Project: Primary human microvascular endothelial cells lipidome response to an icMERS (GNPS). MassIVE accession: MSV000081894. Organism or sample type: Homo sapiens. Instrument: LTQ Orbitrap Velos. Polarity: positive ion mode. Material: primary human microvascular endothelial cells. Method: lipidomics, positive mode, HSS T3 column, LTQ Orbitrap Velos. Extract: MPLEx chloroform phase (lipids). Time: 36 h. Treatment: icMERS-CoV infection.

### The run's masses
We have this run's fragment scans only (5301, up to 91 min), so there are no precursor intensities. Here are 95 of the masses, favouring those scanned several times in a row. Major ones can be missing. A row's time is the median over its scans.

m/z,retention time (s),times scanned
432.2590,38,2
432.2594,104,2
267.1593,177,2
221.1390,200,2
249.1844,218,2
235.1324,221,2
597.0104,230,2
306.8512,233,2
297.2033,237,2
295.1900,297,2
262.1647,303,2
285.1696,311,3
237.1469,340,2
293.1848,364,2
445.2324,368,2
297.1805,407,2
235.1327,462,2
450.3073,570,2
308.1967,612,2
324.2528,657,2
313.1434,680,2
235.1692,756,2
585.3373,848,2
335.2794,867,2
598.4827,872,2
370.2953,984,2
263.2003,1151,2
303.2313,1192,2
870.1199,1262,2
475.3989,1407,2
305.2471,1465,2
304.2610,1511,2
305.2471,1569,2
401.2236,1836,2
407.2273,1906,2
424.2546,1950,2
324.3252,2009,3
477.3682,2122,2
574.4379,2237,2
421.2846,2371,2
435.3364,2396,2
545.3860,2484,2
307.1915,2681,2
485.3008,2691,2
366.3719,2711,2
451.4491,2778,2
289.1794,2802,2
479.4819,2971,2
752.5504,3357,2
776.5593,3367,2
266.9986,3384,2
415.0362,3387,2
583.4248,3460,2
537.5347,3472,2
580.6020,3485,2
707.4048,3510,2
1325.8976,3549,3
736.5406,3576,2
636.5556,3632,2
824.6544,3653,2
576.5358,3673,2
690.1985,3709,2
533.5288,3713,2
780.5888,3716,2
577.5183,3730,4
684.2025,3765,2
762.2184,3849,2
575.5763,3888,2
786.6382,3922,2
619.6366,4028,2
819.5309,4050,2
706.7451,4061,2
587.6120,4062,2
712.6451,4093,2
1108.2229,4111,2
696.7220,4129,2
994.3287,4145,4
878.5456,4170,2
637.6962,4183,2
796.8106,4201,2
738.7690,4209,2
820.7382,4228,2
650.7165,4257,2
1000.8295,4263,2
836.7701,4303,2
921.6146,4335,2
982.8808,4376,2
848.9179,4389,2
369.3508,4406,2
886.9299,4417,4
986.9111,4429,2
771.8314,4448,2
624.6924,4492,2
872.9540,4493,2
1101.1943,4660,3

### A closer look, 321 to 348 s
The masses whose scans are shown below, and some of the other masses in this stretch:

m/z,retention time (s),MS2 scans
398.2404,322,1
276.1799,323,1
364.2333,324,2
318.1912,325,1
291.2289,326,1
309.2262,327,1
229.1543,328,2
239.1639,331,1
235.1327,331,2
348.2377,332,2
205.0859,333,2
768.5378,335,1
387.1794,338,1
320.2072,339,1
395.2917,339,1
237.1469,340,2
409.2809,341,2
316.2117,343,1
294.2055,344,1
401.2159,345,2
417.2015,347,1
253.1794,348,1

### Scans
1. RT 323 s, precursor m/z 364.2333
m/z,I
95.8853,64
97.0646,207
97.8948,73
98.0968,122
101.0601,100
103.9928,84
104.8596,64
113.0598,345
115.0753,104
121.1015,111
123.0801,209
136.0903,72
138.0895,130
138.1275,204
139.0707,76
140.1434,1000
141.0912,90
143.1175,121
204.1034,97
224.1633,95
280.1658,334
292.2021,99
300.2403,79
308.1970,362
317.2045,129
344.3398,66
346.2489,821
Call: By mass alone: 141.0912 C8H13O2+, 140.1434 C9H18N+, 138.1275 C9H16N+, 121.1015 C9H13+, 115.0753 C6H11O2+, 113.0598 C6H9O2+, 101.0601 C5H9O2+, 98.0968 C6H12N+. Formula: undetermined. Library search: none.

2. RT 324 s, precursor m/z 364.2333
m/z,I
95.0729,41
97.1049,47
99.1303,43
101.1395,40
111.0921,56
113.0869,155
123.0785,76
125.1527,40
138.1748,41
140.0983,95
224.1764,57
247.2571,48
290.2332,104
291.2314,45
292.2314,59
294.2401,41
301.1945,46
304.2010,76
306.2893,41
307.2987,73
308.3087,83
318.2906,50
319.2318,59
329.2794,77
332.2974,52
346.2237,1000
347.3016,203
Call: Neutral losses: H2O to 346.2237, C2H2O3 to 290.2332. By mass alone: 111.0921 C6H11N2+. Candidate ion formulas, none certain: C17H34NO7+, score 0.49; C18H30N5O3+, score 0.16. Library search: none.

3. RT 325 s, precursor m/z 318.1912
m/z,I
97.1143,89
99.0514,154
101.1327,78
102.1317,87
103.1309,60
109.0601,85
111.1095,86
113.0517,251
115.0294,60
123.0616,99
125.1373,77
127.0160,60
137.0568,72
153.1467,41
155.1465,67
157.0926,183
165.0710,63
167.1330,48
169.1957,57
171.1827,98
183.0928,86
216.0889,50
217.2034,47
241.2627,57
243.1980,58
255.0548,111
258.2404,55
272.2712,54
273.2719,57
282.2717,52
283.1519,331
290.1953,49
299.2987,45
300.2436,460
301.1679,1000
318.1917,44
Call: Composition C15H28NO6+; not identified further. This scan alone may not settle the call.

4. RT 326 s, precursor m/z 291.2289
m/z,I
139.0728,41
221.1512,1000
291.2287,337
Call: Candidate ion formulas, none certain: C17H32NaO2+, score 0.10. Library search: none.

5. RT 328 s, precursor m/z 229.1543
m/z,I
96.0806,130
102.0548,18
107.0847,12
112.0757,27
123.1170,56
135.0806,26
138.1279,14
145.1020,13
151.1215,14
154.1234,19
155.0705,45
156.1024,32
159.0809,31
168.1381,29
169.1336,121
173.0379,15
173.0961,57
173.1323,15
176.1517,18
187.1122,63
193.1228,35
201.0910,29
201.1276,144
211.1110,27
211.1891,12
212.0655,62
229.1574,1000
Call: Ion C11H21N2O3+, likely [M+H]+ of C11H20N2O3; structure open. This scan alone may not settle the call. (p = 0.81).
Peak formulas, by exact mass: 96.0806 C6H10N+ | 102.0548 C4H8NO2+ | 107.0847 C8H11+ | 112.0757 C6H10NO+ | 123.1170 C9H15+ | 135.0806 C9H11O+ | 138.1279 C9H16N+ | 154.1234 C9H16NO+ | 155.0705 C8H11O3+ | 156.1024 C8H14NO2+ | 168.1381 C10H18NO+ | 169.1336 C9H17N2O+ | 229.1574 precursor

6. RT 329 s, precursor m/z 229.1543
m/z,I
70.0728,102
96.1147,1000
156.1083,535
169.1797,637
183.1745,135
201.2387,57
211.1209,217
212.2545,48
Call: Composition C11H21N2O3+; not identified further. This scan alone may not settle the call. Some main peaks are unassigned, so the spectrum may be mixed.

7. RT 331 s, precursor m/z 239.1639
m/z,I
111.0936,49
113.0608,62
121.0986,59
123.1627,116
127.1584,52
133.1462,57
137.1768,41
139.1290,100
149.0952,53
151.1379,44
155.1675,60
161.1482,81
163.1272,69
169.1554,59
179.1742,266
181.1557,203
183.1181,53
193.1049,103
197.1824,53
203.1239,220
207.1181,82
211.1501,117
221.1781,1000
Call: Ion formula probably C14H23O3+. This scan alone may not settle the call. Some main peaks are unassigned, so the spectrum may be mixed.

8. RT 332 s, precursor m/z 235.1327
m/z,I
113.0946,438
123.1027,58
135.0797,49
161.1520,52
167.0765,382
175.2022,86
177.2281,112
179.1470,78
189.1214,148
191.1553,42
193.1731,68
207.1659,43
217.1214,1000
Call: Ion C14H19O3+, likely [M+H]+ of C14H18O3; structure open.

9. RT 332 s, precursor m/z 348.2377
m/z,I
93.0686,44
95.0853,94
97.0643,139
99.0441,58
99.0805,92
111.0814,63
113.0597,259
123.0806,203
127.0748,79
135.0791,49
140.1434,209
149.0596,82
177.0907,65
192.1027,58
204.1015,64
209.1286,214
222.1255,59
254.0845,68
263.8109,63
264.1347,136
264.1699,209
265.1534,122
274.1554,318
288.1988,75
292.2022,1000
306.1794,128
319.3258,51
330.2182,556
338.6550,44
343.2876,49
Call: By mass alone: 140.1434 C9H18N+, 123.0806 C8H11O+, 113.0597 C6H9O2+, 99.0805 C6H11O+, 99.0441 C5H7O2+, 95.0853 C7H11+. Formula: undetermined. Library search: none.

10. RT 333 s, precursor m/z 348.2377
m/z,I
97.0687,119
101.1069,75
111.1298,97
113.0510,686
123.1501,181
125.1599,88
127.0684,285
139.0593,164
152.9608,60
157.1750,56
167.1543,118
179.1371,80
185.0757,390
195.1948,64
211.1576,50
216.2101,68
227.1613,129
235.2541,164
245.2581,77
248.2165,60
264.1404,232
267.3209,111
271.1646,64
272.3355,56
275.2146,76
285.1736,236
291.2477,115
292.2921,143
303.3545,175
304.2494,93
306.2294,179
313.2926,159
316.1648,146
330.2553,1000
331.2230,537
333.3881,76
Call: Ion formula probably C17H34NO6+. This scan alone may not settle the call. Some main peaks are unassigned, so the spectrum may be mixed.

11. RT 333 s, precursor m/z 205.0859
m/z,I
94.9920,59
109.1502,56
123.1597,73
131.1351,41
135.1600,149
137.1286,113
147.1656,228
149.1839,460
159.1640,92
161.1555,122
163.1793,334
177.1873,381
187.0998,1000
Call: Composition C12H13O3+; not identified further. This scan alone may not settle the call. Some main peaks are unassigned, so the spectrum may be mixed.

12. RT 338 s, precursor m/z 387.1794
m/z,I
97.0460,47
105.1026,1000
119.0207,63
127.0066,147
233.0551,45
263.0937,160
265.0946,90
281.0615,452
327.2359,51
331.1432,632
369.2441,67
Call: Ion formula probably C22H27O6+. This scan alone may not settle the call. Some main peaks are unassigned, so the spectrum may be mixed.

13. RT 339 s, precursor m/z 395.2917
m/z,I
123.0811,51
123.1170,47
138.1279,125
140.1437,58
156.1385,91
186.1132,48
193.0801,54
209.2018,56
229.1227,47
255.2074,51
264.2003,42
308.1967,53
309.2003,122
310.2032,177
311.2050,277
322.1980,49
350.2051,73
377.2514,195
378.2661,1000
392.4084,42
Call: Neutral losses: NH3 to 378.2661. By mass alone: 156.1385 C9H18NO+, 140.1437 C9H18N+, 138.1279 C9H16N+, 123.0811 C8H11O+. Formula: undetermined. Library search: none.

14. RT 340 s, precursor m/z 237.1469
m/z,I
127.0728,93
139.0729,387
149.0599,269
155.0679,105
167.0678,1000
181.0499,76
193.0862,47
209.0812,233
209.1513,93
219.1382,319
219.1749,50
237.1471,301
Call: Ion C14H21O3+, likely [M+H]+ of C14H20O3; structure open. Some main peaks are unassigned, so the spectrum may be mixed.

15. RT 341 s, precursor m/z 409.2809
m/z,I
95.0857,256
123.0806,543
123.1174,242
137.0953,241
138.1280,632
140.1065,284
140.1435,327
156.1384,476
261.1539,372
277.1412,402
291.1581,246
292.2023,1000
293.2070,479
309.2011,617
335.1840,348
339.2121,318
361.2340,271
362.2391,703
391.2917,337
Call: Ion formula probably C21H37N4O4+. This ion alone may not settle the call. (p = 0.87).
Peak formulas, by exact mass: 95.0857 C7H11+ | 123.0806 C8H11O+ | 123.1174 C9H15+ | 137.0953 C9H13O+ | 138.1280 C9H16N+ | 140.1065 C8H14NO+ | 140.1435 C9H18N+ | 156.1384 C9H18NO+ | 277.1412 C14H19N3O3+• | 292.2023 C16H26N3O2+ | 335.1840 C17H25N3O4+•

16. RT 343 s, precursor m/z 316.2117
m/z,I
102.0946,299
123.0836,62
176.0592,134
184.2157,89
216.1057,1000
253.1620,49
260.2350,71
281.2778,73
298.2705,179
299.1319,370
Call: Composition C16H30NO5+; not identified further. This scan alone may not settle the call. Some main peaks are unassigned, so the spectrum may be mixed.

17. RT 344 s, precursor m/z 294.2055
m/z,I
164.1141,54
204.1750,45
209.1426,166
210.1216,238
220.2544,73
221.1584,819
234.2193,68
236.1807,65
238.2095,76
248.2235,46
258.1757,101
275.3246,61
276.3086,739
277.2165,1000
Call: Ion formula probably C17H28NO3+. This scan alone may not settle the call. Some main peaks are unassigned, so the spectrum may be mixed.

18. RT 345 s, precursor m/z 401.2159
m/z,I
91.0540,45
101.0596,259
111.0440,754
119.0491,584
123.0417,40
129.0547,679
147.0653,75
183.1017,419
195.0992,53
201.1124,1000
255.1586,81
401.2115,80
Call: Composition C20H33O8+; not identified further. (p = 1.00). Likely class: Carboxylic acids and derivatives.
Peak formulas, by exact mass: 91.0540 C7H7+ | 101.0596 C5H9O2+ | 111.0440 C6H7O2+ | 119.0491 C8H7O+ | 129.0547 C6H9O3+ | 147.0653 C6H11O4+ | 183.1017 C10H15O3+ | 201.1124 C10H17O4+ | 255.1586 C14H23O4+

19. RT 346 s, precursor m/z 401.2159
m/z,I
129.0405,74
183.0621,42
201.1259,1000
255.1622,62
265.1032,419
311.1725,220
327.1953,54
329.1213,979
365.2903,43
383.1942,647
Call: Composition C20H33O8+; not identified further. This scan alone may not settle the call.

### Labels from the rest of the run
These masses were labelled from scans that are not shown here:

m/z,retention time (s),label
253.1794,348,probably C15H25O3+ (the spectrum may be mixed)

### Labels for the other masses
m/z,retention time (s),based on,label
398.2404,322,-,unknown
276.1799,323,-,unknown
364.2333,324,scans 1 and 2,unknown
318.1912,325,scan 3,probably C15H28NO6+
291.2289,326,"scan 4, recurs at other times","unknown (perhaps background, or a peak's tail)"
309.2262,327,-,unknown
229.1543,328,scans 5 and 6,probably C11H20N2O3 [M+H]+
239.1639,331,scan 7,tentatively C14H23O3+ (the spectrum may be mixed)
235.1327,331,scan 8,probably C14H18O3 [M+H]+
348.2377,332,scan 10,tentatively C17H34NO6+ (the spectrum may be mixed)
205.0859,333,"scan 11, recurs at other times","probably C12H13O3+ (the spectrum may be mixed) (perhaps background, or a peak's tail)"
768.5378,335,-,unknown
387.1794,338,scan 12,tentatively C22H27O6+ (the spectrum may be mixed)
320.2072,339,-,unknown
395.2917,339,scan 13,unknown
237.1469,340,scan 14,probably C14H20O3 [M+H]+ (the spectrum may be mixed)
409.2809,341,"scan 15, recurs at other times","tentatively C21H37N4O4+ (perhaps background, or a peak's tail)"
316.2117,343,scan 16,probably C16H30NO5+ (the spectrum may be mixed)
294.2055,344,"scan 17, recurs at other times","tentatively C17H28NO3+ (the spectrum may be mixed) (perhaps background, or a peak's tail)"
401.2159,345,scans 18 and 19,C20H33O8+
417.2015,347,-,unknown